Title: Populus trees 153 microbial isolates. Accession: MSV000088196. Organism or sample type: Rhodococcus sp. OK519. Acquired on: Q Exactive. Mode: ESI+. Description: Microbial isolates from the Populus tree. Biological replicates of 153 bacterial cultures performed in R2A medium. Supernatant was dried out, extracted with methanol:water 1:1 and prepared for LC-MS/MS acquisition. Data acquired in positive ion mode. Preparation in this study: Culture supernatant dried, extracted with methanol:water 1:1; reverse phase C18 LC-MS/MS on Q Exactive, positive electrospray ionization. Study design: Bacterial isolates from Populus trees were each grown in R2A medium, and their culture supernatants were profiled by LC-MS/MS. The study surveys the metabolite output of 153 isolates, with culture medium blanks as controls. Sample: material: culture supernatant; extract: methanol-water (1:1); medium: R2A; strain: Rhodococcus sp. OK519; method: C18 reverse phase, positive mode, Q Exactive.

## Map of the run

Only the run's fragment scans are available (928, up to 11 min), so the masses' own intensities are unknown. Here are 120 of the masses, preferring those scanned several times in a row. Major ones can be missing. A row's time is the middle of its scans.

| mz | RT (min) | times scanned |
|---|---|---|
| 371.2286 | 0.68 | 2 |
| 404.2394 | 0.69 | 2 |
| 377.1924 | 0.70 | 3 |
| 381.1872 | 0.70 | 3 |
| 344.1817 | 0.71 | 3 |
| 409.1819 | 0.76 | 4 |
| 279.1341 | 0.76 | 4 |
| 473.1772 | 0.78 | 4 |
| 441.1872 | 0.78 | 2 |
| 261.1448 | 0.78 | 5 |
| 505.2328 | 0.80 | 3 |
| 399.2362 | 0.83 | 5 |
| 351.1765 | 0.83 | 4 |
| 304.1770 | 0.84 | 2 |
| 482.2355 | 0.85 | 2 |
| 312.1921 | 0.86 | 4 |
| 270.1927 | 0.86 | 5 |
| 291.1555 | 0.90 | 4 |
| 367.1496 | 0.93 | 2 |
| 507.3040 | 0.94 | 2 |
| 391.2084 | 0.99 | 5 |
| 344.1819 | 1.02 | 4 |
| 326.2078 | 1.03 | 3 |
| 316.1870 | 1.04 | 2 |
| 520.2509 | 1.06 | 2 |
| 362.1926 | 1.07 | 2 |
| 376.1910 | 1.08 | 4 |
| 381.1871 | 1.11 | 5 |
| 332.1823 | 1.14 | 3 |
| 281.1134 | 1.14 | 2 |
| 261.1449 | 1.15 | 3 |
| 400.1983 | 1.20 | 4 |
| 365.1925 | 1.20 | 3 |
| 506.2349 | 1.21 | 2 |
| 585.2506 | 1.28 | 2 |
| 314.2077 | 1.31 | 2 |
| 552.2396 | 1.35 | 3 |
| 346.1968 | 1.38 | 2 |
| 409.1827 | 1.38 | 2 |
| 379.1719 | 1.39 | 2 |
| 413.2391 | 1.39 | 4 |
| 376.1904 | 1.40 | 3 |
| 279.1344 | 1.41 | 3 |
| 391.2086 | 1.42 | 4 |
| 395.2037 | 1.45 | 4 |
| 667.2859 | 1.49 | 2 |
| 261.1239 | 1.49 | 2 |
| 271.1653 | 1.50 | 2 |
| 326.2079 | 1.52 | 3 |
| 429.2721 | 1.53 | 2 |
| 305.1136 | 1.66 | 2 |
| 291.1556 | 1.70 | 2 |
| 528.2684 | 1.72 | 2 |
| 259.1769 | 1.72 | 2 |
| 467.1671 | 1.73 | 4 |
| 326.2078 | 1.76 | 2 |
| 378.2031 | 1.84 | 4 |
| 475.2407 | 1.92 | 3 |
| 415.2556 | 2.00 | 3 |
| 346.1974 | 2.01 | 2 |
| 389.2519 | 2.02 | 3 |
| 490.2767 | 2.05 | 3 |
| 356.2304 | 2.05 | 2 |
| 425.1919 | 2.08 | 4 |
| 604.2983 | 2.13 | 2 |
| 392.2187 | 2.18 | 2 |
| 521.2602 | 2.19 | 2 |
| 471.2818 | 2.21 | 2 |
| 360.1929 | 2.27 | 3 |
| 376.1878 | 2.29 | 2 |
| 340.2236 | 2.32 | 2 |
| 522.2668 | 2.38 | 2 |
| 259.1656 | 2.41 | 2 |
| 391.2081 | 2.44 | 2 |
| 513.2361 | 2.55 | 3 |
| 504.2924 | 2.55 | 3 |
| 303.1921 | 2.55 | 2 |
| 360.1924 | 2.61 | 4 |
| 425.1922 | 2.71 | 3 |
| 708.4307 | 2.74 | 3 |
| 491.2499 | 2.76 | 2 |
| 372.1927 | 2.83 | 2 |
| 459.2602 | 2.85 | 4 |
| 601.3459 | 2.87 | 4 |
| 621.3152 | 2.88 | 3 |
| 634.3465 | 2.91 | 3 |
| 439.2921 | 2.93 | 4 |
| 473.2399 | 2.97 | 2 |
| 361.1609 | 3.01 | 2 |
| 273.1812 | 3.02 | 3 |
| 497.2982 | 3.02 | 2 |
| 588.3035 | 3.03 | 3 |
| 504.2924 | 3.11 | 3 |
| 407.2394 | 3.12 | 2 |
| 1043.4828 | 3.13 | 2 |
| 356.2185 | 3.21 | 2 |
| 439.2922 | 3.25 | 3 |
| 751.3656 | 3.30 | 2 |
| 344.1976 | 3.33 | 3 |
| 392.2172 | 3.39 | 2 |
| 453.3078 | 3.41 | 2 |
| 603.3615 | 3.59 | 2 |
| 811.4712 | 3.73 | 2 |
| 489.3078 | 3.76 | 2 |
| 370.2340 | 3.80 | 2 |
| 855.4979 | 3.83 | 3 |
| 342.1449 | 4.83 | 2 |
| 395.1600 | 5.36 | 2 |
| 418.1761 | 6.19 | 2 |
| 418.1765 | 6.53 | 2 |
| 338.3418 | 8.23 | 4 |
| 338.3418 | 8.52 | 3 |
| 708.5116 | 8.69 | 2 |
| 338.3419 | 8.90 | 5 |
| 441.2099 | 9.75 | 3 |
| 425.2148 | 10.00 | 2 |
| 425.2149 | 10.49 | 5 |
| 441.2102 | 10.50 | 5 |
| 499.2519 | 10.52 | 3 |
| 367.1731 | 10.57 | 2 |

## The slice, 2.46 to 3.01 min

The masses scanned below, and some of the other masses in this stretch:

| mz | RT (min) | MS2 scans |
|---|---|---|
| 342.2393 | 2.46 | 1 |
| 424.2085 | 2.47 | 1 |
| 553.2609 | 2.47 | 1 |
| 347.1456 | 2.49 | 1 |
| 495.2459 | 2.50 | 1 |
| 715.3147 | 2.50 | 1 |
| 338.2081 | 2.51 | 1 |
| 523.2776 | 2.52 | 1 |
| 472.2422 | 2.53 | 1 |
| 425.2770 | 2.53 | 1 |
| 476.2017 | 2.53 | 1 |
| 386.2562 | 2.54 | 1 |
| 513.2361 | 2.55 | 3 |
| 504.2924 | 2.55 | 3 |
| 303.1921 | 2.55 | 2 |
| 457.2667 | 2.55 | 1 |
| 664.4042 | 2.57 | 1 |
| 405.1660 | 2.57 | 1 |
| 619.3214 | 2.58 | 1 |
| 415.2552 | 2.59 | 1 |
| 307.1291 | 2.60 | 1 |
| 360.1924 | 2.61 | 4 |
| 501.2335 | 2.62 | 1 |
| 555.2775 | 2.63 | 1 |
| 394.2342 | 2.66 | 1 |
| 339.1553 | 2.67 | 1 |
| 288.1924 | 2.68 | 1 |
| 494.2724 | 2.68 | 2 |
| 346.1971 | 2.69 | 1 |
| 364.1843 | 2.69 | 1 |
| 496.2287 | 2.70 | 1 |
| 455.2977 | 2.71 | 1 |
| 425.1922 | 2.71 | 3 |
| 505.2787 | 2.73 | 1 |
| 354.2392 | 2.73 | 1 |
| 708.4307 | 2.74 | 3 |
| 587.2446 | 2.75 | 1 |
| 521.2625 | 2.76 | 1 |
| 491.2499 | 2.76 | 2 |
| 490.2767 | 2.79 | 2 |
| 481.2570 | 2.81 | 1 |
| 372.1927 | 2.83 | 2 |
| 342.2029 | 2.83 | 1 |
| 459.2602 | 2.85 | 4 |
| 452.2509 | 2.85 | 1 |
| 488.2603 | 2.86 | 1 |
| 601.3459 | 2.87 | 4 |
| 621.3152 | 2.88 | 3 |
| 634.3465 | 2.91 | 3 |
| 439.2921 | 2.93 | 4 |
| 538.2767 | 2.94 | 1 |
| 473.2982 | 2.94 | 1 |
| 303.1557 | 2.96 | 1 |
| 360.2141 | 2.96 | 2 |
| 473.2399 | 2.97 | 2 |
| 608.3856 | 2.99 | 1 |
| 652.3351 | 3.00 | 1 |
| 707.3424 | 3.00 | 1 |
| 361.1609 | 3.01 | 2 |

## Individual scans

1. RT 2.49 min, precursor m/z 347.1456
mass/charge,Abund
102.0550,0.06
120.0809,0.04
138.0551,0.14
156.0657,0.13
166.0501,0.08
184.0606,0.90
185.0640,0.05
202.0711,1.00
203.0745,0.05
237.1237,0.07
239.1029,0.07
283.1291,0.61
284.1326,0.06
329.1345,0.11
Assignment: C14H23N2O8+; most likely C14H22N2O8 as [M+H]+. No structure assigned. (p = 1.00). Class: Carboxylic acids and derivatives.
Peaks:
- 102.0550 C4H8NO2+
- 138.0551 C7H8NO2+
- 156.0657 C7H10NO3+ loss of C7H13NO5
- 166.0501 C8H8NO3+ loss of C6H15NO5
- 184.0606 C8H10NO4+ loss of C6H13NO4
- 202.0711 C8H12NO5+ loss of C6H11NO3
- 237.1237 C12H17N2O3+ loss of C2H6O5
- 239.1029 C11H15N2O4+ loss of C3H8O4
- 283.1291 C13H19N2O5+ loss of CH2O2 + H2O
- 329.1345 C14H21N2O7+ loss of H2O

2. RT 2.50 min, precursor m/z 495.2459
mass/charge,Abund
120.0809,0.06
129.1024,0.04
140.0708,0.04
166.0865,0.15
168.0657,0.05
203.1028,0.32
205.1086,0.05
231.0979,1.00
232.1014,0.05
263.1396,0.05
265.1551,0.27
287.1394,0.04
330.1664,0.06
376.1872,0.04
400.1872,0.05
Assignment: C23H35N4O8+; most likely C23H34N4O8 as [M+H]+. No structure assigned. (p = 0.97).
Possible structures for C23H34N4O8 [M+H]+ (probability):
- CC(C)C(NC(=O)C(CCC(=O)O)NC(=O)C(N)C(C)O)C(=O)NC(Cc1ccccc1)C(=O)O (in silico) 17%
- none of these 83%
Peaks:
- 140.0708 C7H10NO2+
- 166.0865 C9H12NO2+
- 168.0657 C8H10NO3+
- 203.1028 C8H15N2O4+
- 231.0979 C9H15N2O5+
- 263.1396 C14H19N2O3+
- 265.1551 C14H21N2O3+
- 287.1394 C16H19N2O3+
- 330.1664 C14H24N3O6+ loss of C9H11NO2
- 376.1872 C19H26N3O5+ loss of C4H9NO3
- 400.1872 C21H26N3O5+

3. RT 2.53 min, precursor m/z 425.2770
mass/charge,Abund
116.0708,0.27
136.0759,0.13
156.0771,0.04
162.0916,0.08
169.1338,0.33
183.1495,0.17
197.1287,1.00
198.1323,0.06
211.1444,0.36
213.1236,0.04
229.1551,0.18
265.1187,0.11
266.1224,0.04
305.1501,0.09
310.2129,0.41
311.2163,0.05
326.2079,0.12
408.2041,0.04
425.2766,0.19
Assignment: C21H37N4O5+; most likely C21H36N4O5 as [M+H]+. No structure assigned. (p = 0.99). Class: Polypeptides.
Peaks:
- 116.0708 C5H10NO2+
- 136.0759 C8H10NO+
- 156.0771 C6H10N3O2+
- 162.0916 C10H12NO+
- 169.1338 C9H17N2O+
- 183.1495 C10H19N2O+
- 197.1287 C10H17N2O2+
- 211.1444 C11H19N2O2+
- 213.1236 C10H17N2O3+
- 229.1551 C11H21N2O3+ loss of C10H16N2O2
- 265.1187 C13H17N2O4+ loss of C8H20N2O
- 310.2129 C16H28N3O3+ loss of C5H9NO2
- 326.2079 C16H28N3O4+ loss of C5H9NO
- 425.2766 C21H37N4O5+ precursor

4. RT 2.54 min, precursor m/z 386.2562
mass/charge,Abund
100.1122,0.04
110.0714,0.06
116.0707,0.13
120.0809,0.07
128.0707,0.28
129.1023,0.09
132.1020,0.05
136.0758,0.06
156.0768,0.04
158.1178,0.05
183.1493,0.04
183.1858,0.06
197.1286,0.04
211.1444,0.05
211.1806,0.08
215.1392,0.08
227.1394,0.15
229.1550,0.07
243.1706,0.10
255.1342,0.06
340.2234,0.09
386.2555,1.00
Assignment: Small ions: 158.1178 C8H16NO2+, 156.0768 C6H10N3O2+, 136.0758 C8H10NO+, 132.1020 C6H14NO2+, 128.0707 C6H10NO2+, 116.0707 C5H10NO2+, 110.0714 C5H8N3+, 100.1122 C6H14N+. Often a marker: 136.0758 (tyrosine immonium), 110.0714 (histidine immonium); isomers are possible. No formula scored well. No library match.

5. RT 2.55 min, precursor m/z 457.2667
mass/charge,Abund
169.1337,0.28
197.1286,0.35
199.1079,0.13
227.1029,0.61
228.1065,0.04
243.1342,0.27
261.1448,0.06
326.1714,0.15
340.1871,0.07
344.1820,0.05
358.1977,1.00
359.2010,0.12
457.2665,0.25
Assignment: C21H37N4O7+; most likely C21H36N4O7 as [M+H]+. No structure assigned. (p = 0.99).
Peaks:
- 169.1337 C9H17N2O+
- 197.1286 C10H17N2O2+
- 199.1079 C9H15N2O3+
- 227.1029 C10H15N2O4+
- 243.1342 C11H19N2O4+
- 261.1448 C11H21N2O5+ loss of C10H16N2O2
- 326.1714 C15H24N3O5+ loss of C6H13NO2
- 340.1871 C16H26N3O5+ loss of C5H11NO2
- 344.1820 C15H26N3O6+ loss of C6H11NO
- 358.1977 C16H28N3O6+ loss of C5H9NO
- 457.2665 C21H37N4O7+ precursor

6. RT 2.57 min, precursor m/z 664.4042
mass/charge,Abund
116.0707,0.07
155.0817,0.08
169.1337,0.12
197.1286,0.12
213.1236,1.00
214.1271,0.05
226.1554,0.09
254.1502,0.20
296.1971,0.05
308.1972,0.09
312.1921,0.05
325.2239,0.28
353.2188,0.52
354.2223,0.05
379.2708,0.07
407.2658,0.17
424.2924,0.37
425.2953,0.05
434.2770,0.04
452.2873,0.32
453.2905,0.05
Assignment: C32H54N7O8+; most likely C32H53N7O8 as [M+H]+. No structure assigned. (p = 0.97). Class: Polypeptides.
Peaks:
- 116.0707 C5H10NO2+
- 155.0817 C7H11N2O2+
- 169.1337 C9H17N2O+
- 197.1286 C10H17N2O2+
- 213.1236 C10H17N2O3+
- 226.1554 C11H20N3O2+
- 254.1502 C12H20N3O3+
- 296.1971 C15H26N3O3+
- 308.1972 C16H26N3O3+
- 312.1921 C15H26N3O4+
- 325.2239 C16H29N4O3+
- 353.2188 C17H29N4O4+
- 434.2770 C22H36N5O4+
- 452.2873 C22H38N5O5+

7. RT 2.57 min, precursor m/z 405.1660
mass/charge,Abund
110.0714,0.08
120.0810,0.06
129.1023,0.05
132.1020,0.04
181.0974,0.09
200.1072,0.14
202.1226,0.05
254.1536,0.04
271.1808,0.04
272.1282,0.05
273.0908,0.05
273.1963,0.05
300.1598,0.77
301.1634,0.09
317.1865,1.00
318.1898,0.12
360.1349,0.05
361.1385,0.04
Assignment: Best ion formula, uncertain: C20H25N2O7+. Another ion of the same compound would help confirm this. (p = 0.53).
Peaks:
- 132.1020 C6H14NO2+
- 181.0974 C9H13N2O2+
- 200.1072 C13H14NO+
- 202.1226 C13H16NO+
- 254.1536 C17H20NO+ loss of C3H5NO6
- 271.1808 C17H23N2O+ loss of C3H2O6
- 272.1282 C16H18NO3+ loss of C4H7NO4
- 273.0908 C19H13O2+
- 273.1963 C17H25N2O+ loss of C3O6
- 300.1598 C18H22NO3+ loss of C2H3NO4
- 317.1865 C18H25N2O3+ loss of C2O4
- 361.1385 C18H21N2O6+ loss of C2H4O

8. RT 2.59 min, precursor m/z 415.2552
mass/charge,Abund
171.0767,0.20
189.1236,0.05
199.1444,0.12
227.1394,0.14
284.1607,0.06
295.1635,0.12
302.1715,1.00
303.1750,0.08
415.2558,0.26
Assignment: C19H35N4O6+; most likely C19H34N4O6 as [M+H]+. No structure assigned. (p = 0.96). Class: Carboxylic acids and derivatives.
Peaks:
- 171.0767 C7H11N2O3+
- 189.1236 C8H17N2O3+
- 199.1444 C10H19N2O2+
- 227.1394 C11H19N2O3+ loss of C8H16N2O3
- 284.1607 C13H22N3O4+ loss of C6H13NO2
- 302.1715 C13H24N3O5+ loss of C6H11NO
- 415.2558 C19H35N4O6+ precursor

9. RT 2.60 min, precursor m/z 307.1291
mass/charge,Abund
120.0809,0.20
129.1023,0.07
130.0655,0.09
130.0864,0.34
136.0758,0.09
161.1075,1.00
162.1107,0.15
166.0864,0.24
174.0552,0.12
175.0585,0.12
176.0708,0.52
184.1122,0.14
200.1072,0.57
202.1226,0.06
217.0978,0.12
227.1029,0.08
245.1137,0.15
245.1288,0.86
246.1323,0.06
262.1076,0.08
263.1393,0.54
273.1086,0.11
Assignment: C15H19N2O5+; most likely C15H18N2O5 as [M+H]+. No structure assigned. (p = 0.79).
Possible structures for C15H18N2O5 [M+H]+ (probability):
- Carbobenzoxyglycyl-proline, O=C(NCC(=O)N1CCCC1C(=O)O)OCc1ccccc1 20%
- none of these 80%
Peaks:
- 130.0655 C9H8N+ loss of C6H11NO5
- 130.0864 C6H12NO2+ loss of C9H7NO3
- 136.0758 C8H10NO+ loss of C7H9NO4
- 161.1075 C10H13N2+ loss of C5H6O5
- 166.0864 C9H12NO2+ loss of C6H7NO3
- 174.0552 C10H8NO2+ loss of C5H11NO3
- 176.0708 C10H10NO2+ loss of C5H9NO3
- 184.1122 C13H14N+ loss of C2H5NO5
- 200.1072 C13H14NO+ loss of C2H5NO4
- 202.1226 C13H16NO+ loss of C2H3NO4
- 217.0978 C12H13N2O2+ loss of C3H6O3
- 227.1029 C10H15N2O4+ loss of C5H4O
- 245.1288 C14H17N2O2+ loss of CH2O3
- 262.1076 C14H16NO4+ loss of CH3NO
- 263.1393 C14H19N2O3+ loss of CO2

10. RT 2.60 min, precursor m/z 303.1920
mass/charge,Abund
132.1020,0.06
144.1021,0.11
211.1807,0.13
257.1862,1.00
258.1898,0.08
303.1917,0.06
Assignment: C14H27N2O5+; most likely C14H26N2O5 as [M+H]+. No structure assigned. (p = 1.00). Class: Carboxylic acids and derivatives.
Peaks:
- 132.1020 C6H14NO2+ loss of C8H13NO3
- 144.1021 C7H14NO2+ loss of C7H13NO3
- 211.1807 C12H23N2O+ loss of C2H4O4
- 257.1862 C13H25N2O3+ loss of CH2O2
- 303.1917 C14H27N2O5+ precursor

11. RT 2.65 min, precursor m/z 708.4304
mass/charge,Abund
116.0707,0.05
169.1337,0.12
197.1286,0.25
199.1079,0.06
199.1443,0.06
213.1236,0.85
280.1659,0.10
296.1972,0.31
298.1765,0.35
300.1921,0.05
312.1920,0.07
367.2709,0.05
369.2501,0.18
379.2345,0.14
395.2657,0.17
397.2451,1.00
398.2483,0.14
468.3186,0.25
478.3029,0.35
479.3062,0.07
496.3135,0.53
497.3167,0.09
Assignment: [M+H]+ of C34H57N7O9; probably CC(C)C(NC(=O)C(NC(=O)C1CCCN1C(=O)C(N)C(C)O)C(C)C)C(=O)NC(C(=O)N1CCCC1C(=O)N1CCCC1C(=O)O)C(C)C or a near isomer. (p = 0.80). Class: Polypeptides.
Peaks:
- 116.0707 C5H10NO2+
- 169.1337 C9H17N2O+
- 197.1286 C10H17N2O2+
- 199.1079 C9H15N2O3+
- 199.1443 C10H19N2O2+
- 213.1236 C10H17N2O3+
- 280.1659 C14H22N3O3+
- 296.1972 C15H26N3O3+
- 298.1765 C14H24N3O4+
- 300.1921 C14H26N3O4+
- 312.1920 C15H26N3O4+
- 367.2709 C19H35N4O3+
- 496.3135 C24H42N5O6+

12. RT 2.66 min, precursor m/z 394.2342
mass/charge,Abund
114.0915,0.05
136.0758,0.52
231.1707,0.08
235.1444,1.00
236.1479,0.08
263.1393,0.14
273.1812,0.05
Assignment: C20H32N3O5+; most likely C20H31N3O5 as [M+H]+. No structure assigned. (p = 0.99).
Possible structures for C20H31N3O5 [M+H]+ (probability):
- Tyr-Val-Leu, CC(C)CC(NC(=O)C(NC(=O)C(N)Cc1ccc(O)cc1)C(C)C)C(=O)O 11%
- Tyr-Val-Ile, CCC(C)C(NC(=O)C(NC(=O)C(N)Cc1ccc(O)cc1)C(C)C)C(=O)O 7%
- none of these 82%
Peaks:
- 114.0915 C6H12NO+
- 136.0758 C8H10NO+
- 231.1707 C11H23N2O3+ loss of C9H9NO2
- 235.1444 C13H19N2O2+ loss of C7H13NO3
- 263.1393 C14H19N2O3+ loss of C6H13NO2
- 273.1812 C13H25N2O4+ loss of C7H7NO

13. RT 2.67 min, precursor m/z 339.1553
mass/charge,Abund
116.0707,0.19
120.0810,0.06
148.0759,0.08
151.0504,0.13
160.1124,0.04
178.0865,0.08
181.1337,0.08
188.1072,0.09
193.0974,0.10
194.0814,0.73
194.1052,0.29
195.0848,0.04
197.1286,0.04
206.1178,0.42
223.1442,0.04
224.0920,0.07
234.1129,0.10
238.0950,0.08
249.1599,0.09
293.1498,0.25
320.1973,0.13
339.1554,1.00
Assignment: C16H23N2O6+; most likely C16H22N2O6 as [M+H]+. No structure assigned. (p = 0.98). Class: Carboxylic acids and derivatives.
Peaks:
- 116.0707 C5H10NO2+
- 148.0759 C9H10NO+ loss of C7H13NO5
- 151.0504 C7H7N2O2+ loss of C9H16O4
- 160.1124 C11H14N+ loss of C5H9NO6
- 178.0865 C10H12NO2+ loss of C6H11NO4
- 181.1337 C10H17N2O+ loss of C6H6O5
- 188.1072 C12H14NO+ loss of C4H9NO5
- 193.0974 C10H13N2O2+ loss of C6H10O4
- 194.0814 C10H12NO3+ loss of C6H11NO3
- 194.1052 C10H14N2O2+•
- 197.1286 C10H17N2O2+ loss of C6H6O4
- 206.1178 C12H16NO2+ loss of C4H7NO4
- 223.1442 C12H19N2O2+ loss of C4H4O4
- 224.0920 C11H14NO4+ loss of C5H9NO2
- 234.1129 C13H16NO3+ loss of C3H7NO3
- 238.0950 C11H14N2O4+•
- 249.1599 C14H21N2O2+ loss of C2H2O4
- 293.1498 C15H21N2O4+ loss of CH2O2
- 339.1554 C16H23N2O6+ precursor

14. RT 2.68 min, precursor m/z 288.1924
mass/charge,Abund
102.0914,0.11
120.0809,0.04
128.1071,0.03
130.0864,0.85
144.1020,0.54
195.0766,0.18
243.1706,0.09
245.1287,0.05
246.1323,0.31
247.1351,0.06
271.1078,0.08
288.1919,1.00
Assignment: Best ion formula, uncertain: C13H26N3O4+. Another ion of the same compound would help confirm this. (p = 0.68).
Peaks:
- 102.0914 C5H12NO+ loss of C8H14N2O3
- 128.1071 C7H14NO+ loss of C6H12N2O3
- 130.0864 C6H12NO2+ loss of C7H14N2O2
- 144.1020 C7H14NO2+ loss of C6H12N2O2
- 243.1706 C12H23N2O3+ loss of CH3NO
- 288.1919 C13H26N3O4+ precursor

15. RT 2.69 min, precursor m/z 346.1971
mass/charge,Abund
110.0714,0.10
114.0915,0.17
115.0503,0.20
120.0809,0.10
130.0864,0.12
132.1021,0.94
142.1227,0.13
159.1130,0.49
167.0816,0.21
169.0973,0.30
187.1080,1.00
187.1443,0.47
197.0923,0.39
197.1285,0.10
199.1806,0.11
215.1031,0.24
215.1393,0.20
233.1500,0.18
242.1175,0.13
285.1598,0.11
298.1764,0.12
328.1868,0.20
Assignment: C15H28N3O6+; most likely C15H27N3O6 as [M+H]+. No structure assigned. (p = 0.99).
Peaks:
- 110.0714 C5H8N3+
- 114.0915 C6H12NO+
- 115.0503 C4H7N2O2+
- 130.0864 C6H12NO2+
- 132.1021 C6H14NO2+
- 142.1227 C8H16NO+
- 159.1130 C7H15N2O2+ loss of C8H13NO4
- 167.0816 C8H11N2O2+ loss of C7H17NO4
- 169.0973 C8H13N2O2+ loss of C7H15NO4
- 187.1080 C8H15N2O3+ loss of C7H13NO3
- 187.1443 C9H19N2O2+ loss of C6H9NO4
- 197.0923 C9H13N2O3+ loss of C6H15NO3
- 197.1285 C10H17N2O2+ loss of C5H11NO4
- 199.1806 C11H23N2O+ loss of C4H5NO5
- 215.1031 C9H15N2O4+ loss of C6H13NO2
- 215.1393 C10H19N2O3+ loss of C5H9NO3
- 233.1500 C10H21N2O4+ loss of C5H7NO2
- 298.1764 C14H24N3O4+ loss of CH4O2
- 328.1868 C15H26N3O5+ loss of H2O

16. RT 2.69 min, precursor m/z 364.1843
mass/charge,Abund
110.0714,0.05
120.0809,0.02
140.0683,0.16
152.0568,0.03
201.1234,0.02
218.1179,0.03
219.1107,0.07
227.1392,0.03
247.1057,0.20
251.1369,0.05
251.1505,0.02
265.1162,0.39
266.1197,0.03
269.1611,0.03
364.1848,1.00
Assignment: C16H27N3NaO5+; most likely C16H27N3O5 as [M+Na]+. No structure assigned. (p = 0.96).
Peaks:
- 110.0714 C5H8N3+
- 140.0683 C5H11NNaO2+
- 201.1234 C9H17N2O3+ loss of C7H10NNaO2
- 218.1179 C13H16NO2+
- 219.1107 C10H16N2NaO2+ loss of C6H11NO3
- 227.1392 C11H19N2O3+ loss of C5H8NNaO2
- 247.1057 C11H16N2NaO3+ loss of C5H11NO2
- 251.1369 C11H20N2NaO3+ loss of C5H7NO2
- 265.1162 C11H18N2NaO4+ loss of C5H9NO
- 364.1848 C16H27N3NaO5+ precursor

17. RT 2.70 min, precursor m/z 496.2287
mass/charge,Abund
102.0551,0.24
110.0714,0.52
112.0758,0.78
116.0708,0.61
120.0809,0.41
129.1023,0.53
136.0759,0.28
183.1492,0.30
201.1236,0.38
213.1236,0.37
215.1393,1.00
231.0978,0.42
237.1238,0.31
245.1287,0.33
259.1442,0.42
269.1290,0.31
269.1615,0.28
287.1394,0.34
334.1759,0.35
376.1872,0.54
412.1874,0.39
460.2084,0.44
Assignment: Best ion formula, uncertain: C23H34N3O9+. Another ion of the same compound would help confirm this. (p = 0.76).
Peaks:
- 102.0551 C4H8NO2+
- 110.0714 C5H8N3+
- 112.0758 C6H10NO+
- 116.0708 C5H10NO2+
- 136.0759 C8H10NO+
- 183.1492 C10H19N2O+
- 201.1236 C9H17N2O3+
- 213.1236 C10H17N2O3+
- 215.1393 C10H19N2O3+
- 231.0978 C9H15N2O5+
- 237.1238 C12H17N2O3+
- 245.1287 C14H17N2O2+
- 259.1442 C15H19N2O2+
- 269.1290 C16H17N2O2+
- 269.1615 C14H23NO4+•
- 287.1394 C16H19N2O3+
- 334.1759 C17H24N3O4+ loss of C6H10O5
- 376.1872 C19H26N3O5+ loss of C4H8O4
- 412.1874 C22H26N3O5+
- 460.2084 C23H30N3O7+ loss of 2 H2O

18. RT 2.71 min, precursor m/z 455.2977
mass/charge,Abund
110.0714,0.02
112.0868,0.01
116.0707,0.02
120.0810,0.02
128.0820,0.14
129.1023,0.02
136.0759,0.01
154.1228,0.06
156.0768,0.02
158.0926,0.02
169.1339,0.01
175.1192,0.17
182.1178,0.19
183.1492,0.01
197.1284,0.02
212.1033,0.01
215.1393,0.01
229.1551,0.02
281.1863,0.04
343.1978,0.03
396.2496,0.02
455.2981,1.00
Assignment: Best ion formula, uncertain: C21H39N6O5+. (p = 0.88).
Peaks:
- 110.0714 C5H8N3+
- 112.0868 C5H10N3+
- 116.0707 C5H10NO2+
- 128.0820 C5H10N3O+
- 136.0759 C8H10NO+
- 154.1228 C9H16NO+
- 156.0768 C6H10N3O2+
- 158.0926 C6H12N3O2+
- 169.1339 C9H17N2O+
- 175.1192 C6H15N4O2+
- 182.1178 C10H16NO2+
- 183.1492 C10H19N2O+
- 197.1284 C10H17N2O2+
- 212.1033 C9H14N3O3+
- 215.1393 C10H19N2O3+
- 229.1551 C11H21N2O3+
- 281.1863 C15H25N2O3+ loss of C6H14N4O2
- 343.1978 C15H27N4O5+ loss of C6H12N2
- 396.2496 C20H34N3O5+ loss of CH5N3
- 455.2981 C21H39N6O5+ precursor

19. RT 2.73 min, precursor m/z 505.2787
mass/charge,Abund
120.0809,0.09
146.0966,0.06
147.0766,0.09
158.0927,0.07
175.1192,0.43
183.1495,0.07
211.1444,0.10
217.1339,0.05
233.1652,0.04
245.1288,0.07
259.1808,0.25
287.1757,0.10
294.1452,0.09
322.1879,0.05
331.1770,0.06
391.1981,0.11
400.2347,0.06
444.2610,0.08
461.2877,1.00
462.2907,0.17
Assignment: Best ion formula, uncertain: C24H37N6O6+. (p = 0.76).
Peaks:
- 146.0966 C10H12N+
- 147.0766 C5H11N2O3+
- 158.0927 C6H12N3O2+
- 175.1192 C6H15N4O2+
- 183.1495 C10H19N2O+
- 211.1444 C11H19N2O2+
- 217.1339 C13H17N2O+
- 233.1652 C14H21N2O+
- 245.1288 C14H17N2O2+
- 259.1808 C16H23N2O+
- 287.1757 C17H23N2O2+
- 294.1452 C14H20N3O4+
- 322.1879 C15H24N5O3+ loss of C9H13NO3
- 331.1770 C17H23N4O3+ loss of C7H14N2O3
- 391.1981 C19H27N4O5+ loss of C5H10N2O
- 400.2347 C21H30N5O3+ loss of C3H7NO3
- 444.2610 C23H34N5O4+ loss of CH3NO2
- 461.2877 C23H37N6O4+ loss of CO2

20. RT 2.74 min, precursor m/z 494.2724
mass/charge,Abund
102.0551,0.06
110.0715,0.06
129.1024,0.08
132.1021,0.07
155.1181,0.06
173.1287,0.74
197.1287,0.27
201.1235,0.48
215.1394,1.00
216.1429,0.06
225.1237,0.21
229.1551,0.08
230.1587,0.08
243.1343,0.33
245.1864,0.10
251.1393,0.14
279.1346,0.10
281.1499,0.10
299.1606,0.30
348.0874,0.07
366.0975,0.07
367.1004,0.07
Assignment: C21H40N3O10+; most likely C21H39N3O10 as [M+H]+. No structure assigned. (p = 0.84).
Peaks:
- 102.0551 C4H8NO2+
- 110.0715 C5H8N3+
- 132.1021 C6H14NO2+
- 155.1181 C8H15N2O+
- 173.1287 C8H17N2O2+
- 197.1287 C10H17N2O2+
- 201.1235 C9H17N2O3+
- 215.1394 C10H19N2O3+
- 225.1237 C11H17N2O3+
- 229.1551 C11H21N2O3+
- 243.1343 C11H19N2O4+
- 245.1864 C12H25N2O3+
- 251.1393 C13H19N2O3+
- 299.1606 C14H23N2O5+ loss of C7H17NO5

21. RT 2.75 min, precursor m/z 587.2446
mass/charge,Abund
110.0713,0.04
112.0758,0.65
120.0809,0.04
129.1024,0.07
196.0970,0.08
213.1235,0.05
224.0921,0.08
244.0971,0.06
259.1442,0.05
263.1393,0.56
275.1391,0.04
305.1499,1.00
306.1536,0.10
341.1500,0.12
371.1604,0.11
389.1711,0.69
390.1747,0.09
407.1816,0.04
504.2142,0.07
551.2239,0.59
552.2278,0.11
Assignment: C26H39N2O13+; most likely C26H38N2O13 as [M+H]+. No structure assigned. (p = 0.93).
Peaks:
- 112.0758 C6H10NO+
- 196.0970 C10H14NO3+
- 213.1235 C10H17N2O3+
- 224.0921 C11H14NO4+
- 244.0971 C14H14NO3+
- 259.1442 C15H19N2O2+
- 263.1393 C14H19N2O3+
- 275.1391 C15H19N2O3+
- 305.1499 C16H21N2O4+
- 389.1711 C20H25N2O6+ loss of C6H14O7
- 407.1816 C20H27N2O7+ loss of C6H12O6
- 551.2239 C26H35N2O11+ loss of 2 H2O

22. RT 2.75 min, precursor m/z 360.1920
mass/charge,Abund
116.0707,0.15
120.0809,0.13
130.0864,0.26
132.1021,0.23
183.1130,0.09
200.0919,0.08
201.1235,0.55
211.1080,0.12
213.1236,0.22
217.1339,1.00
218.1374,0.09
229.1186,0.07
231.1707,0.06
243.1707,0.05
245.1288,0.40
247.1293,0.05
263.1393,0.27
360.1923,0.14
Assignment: C19H26N3O4+; most likely C19H25N3O4 as [M+H]+. No structure assigned. (p = 0.94). Class: Polypeptides.
Possible structures for C19H25N3O4 [M+H]+ (probability):
- Pro-Phe-Pro, O=C(NC(Cc1ccccc1)C(=O)N1CCCC1C(=O)O)C1CCCN1 46%
- Phe-Pro-Pro, NC(Cc1ccccc1)C(=O)N1CCCC1C(=O)N1CCCC1C(=O)O 19%
- none of these 35%
Peaks:
- 116.0707 C5H10NO2+
- 130.0864 C6H12NO2+
- 132.1021 C6H14NO2+
- 183.1130 C9H15N2O2+ loss of C10H11NO2
- 200.0919 C9H14NO4+ loss of C10H12N2
- 201.1235 C9H17N2O3+ loss of C10H9NO
- 211.1080 C10H15N2O3+ loss of C9H11NO
- 213.1236 C10H17N2O3+ loss of C9H9NO
- 217.1339 C13H17N2O+ loss of C6H9NO3
- 229.1186 C10H17N2O4+ loss of C9H9N
- 245.1288 C14H17N2O2+ loss of C5H9NO2
- 263.1393 C14H19N2O3+ loss of C5H7NO
- 360.1923 C19H26N3O4+ precursor

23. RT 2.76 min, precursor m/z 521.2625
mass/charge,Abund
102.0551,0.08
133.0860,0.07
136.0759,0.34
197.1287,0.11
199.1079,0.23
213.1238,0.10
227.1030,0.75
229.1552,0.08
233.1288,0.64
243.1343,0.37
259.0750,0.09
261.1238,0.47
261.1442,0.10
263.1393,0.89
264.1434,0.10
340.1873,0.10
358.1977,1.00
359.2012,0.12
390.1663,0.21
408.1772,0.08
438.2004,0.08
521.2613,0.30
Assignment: C25H37N4O8+; most likely C25H36N4O8 as [M+H]+. No structure assigned. (p = 0.99).
Peaks:
- 102.0551 C4H8NO2+
- 133.0860 C6H13O3+
- 136.0759 C8H10NO+
- 197.1287 C10H17N2O2+
- 199.1079 C9H15N2O3+
- 213.1238 C10H17N2O3+
- 227.1030 C10H15N2O4+
- 229.1552 C11H21N2O3+
- 233.1288 C13H17N2O2+
- 243.1343 C11H19N2O4+
- 259.0750 C18H11O2+
- 261.1238 C14H17N2O3+
- 261.1442 C11H21N2O5+
- 263.1393 C14H19N2O3+
- 340.1873 C16H26N3O5+ loss of C9H11NO3
- 358.1977 C16H28N3O6+ loss of C9H9NO2
- 390.1663 C19H24N3O6+ loss of C6H13NO2
- 408.1772 C19H26N3O7+ loss of C6H11NO
- 521.2613 C25H37N4O8+ precursor

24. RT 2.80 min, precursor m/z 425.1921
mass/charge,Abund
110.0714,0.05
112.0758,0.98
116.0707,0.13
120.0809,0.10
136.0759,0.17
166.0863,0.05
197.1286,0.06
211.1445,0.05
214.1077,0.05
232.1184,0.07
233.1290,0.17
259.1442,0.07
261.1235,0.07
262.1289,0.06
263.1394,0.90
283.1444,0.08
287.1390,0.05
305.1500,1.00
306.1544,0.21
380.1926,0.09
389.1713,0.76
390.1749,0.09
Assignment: C20H29N2O8+; most likely C20H28N2O8 as [M+H]+. No structure assigned. (p = 0.97). Class: Carboxylic acids and derivatives.
Peaks:
- 112.0758 C6H10NO+
- 116.0707 C5H10NO2+
- 136.0759 C8H10NO+
- 166.0863 C9H12NO2+
- 197.1286 C10H17N2O2+
- 211.1445 C11H19N2O2+
- 214.1077 C10H16NO4+
- 232.1184 C10H18NO5+ loss of C10H11NO3
- 233.1290 C13H17N2O2+ loss of C7H12O6
- 259.1442 C15H19N2O2+ loss of C5H10O6
- 261.1235 C14H17N2O3+ loss of C6H12O5
- 262.1289 C11H20NO6+ loss of C9H9NO2
- 263.1394 C14H19N2O3+ loss of C6H10O5
- 283.1444 C17H19N2O2+
- 287.1390 C16H19N2O3+ loss of C4H10O5
- 305.1500 C16H21N2O4+ loss of C4H8O4
- 389.1713 C20H25N2O6+ loss of 2 H2O

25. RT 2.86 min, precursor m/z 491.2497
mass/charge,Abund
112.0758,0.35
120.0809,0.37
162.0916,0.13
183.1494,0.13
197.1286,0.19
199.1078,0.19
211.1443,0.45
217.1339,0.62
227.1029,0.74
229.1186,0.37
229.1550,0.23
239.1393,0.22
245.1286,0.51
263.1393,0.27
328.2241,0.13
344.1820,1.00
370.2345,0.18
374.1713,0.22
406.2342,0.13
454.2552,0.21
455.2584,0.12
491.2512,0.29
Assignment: C24H35N4O7+; most likely C24H34N4O7 as [M+H]+. No structure assigned. (p = 1.00). Class: Polypeptides.
Possible structures for C24H34N4O7 [M+H]+ (probability):
- CC(C)C(NC(=O)C(CCC(=O)O)NC(=O)C1CCCN1C(=O)C(N)Cc1ccccc1)C(=O)O (in silico) 10%
- none of these 90%
Peaks:
- 112.0758 C6H10NO+
- 162.0916 C10H12NO+
- 183.1494 C10H19N2O+
- 197.1286 C10H17N2O2+
- 199.1078 C9H15N2O3+
- 211.1443 C11H19N2O2+
- 217.1339 C13H17N2O+
- 227.1029 C10H15N2O4+
- 229.1186 C10H17N2O4+
- 229.1550 C11H21N2O3+
- 239.1393 C12H19N2O3+
- 245.1286 C14H17N2O2+
- 263.1393 C14H19N2O3+
- 328.2241 C16H30N3O4+ loss of C8H5NO3
- 344.1820 C15H26N3O6+ loss of C9H9NO
- 370.2345 C18H32N3O5+ loss of C6H3NO2
- 374.1713 C19H24N3O5+ loss of C5H11NO2
- 406.2342 C21H32N3O5+ loss of C3H3NO2
- 491.2512 C24H35N4O7+ precursor

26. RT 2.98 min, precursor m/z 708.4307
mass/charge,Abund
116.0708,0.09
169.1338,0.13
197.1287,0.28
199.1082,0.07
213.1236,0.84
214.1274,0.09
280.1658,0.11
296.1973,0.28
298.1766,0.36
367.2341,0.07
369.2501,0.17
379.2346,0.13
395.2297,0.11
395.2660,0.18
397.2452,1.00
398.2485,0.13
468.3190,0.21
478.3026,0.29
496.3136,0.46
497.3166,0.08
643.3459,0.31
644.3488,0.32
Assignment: [M+H]+ of C34H57N7O9; probably CC(C)C(NC(=O)C(NC(=O)C1CCCN1C(=O)C(N)C(C)O)C(C)C)C(=O)NC(C(=O)N1CCCC1C(=O)N1CCCC1C(=O)O)C(C)C or a near isomer. (p = 0.78). Class: Polypeptides.
Peaks:
- 116.0708 C5H10NO2+
- 169.1338 C9H17N2O+
- 197.1287 C10H17N2O2+
- 199.1082 C9H15N2O3+
- 213.1236 C10H17N2O3+
- 280.1658 C14H22N3O3+
- 296.1973 C15H26N3O3+
- 379.2346 C19H31N4O4+
- 395.2297 C19H31N4O5+
- 395.2660 C20H35N4O4+
- 397.2452 C19H33N4O5+
- 496.3136 C24H42N5O6+

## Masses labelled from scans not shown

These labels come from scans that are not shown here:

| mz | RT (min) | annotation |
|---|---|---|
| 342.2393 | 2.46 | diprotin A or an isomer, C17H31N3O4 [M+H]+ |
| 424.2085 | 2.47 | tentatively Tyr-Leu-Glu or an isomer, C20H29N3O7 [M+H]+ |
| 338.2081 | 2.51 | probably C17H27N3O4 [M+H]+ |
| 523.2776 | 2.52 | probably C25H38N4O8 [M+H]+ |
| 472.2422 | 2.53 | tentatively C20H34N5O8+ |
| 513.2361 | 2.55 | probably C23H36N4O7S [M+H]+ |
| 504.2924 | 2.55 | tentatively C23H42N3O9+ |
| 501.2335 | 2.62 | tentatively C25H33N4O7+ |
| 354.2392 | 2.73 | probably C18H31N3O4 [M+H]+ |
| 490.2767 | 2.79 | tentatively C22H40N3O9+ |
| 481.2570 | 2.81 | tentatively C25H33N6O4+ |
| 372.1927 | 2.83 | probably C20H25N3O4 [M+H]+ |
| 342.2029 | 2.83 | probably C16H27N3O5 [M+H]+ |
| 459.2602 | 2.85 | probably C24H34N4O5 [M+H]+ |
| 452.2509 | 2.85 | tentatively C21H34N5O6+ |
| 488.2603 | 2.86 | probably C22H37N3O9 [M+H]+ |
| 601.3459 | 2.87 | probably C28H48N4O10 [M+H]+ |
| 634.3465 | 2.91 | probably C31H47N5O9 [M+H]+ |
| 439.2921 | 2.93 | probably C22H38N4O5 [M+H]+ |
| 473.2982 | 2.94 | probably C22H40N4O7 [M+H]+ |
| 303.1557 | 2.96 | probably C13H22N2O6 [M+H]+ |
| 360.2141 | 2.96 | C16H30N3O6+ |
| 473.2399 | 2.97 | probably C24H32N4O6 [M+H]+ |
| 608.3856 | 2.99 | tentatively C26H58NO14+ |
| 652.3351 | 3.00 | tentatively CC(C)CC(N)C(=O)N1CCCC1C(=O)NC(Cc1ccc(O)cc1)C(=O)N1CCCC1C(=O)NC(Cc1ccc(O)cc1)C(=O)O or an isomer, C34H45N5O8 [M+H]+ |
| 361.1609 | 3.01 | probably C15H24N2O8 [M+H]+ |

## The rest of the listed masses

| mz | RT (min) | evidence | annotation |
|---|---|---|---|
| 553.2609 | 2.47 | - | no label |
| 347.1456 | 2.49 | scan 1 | probably C14H22N2O8 [M+H]+ |
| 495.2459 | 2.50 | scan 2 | probably C23H34N4O8 [M+H]+ |
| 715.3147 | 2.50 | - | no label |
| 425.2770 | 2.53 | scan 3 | probably C21H36N4O5 [M+H]+ |
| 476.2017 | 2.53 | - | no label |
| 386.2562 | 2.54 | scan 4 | no label |
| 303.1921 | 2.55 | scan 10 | probably C14H26N2O5 [M+H]+ |
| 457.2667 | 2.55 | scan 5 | probably C21H36N4O7 [M+H]+ |
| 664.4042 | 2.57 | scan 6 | probably C32H53N7O8 [M+H]+ |
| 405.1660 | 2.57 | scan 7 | tentatively C20H25N2O7+ |
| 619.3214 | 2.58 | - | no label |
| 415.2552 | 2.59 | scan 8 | probably C19H34N4O6 [M+H]+ |
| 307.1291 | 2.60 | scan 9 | probably C15H18N2O5 [M+H]+ |
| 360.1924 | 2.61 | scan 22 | probably C19H25N3O4 [M+H]+ |
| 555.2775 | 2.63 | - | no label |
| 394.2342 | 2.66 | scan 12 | probably C20H31N3O5 [M+H]+ |
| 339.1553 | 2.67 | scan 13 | probably C16H22N2O6 [M+H]+ |
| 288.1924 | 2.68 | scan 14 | tentatively C13H26N3O4+ |
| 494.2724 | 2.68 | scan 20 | probably C21H39N3O10 [M+H]+ |
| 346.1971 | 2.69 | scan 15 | probably C15H27N3O6 [M+H]+ |
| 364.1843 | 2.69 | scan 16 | probably C16H27N3O5 [M+Na]+ |
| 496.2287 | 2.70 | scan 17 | tentatively C23H34N3O9+ |
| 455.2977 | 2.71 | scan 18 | tentatively C21H39N6O5+ |
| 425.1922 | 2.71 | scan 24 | probably C20H28N2O8 [M+H]+ |
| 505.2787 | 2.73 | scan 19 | tentatively C24H37N6O6+ |
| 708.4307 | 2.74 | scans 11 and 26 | likely CC(C)C(NC(=O)C(NC(=O)C1CCCN1C(=O)C(N)C(C)O)C(C)C)C(=O)NC(C(=O)N1CCCC1C(=O)N1CCCC1C(=O)O)C(C)C or an isomer, C34H57N7O9 [M+H]+ |
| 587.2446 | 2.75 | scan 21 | probably C26H38N2O13 [M+H]+ |
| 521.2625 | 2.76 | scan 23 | probably C25H36N4O8 [M+H]+ |
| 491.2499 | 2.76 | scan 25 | probably C24H34N4O7 [M+H]+ |
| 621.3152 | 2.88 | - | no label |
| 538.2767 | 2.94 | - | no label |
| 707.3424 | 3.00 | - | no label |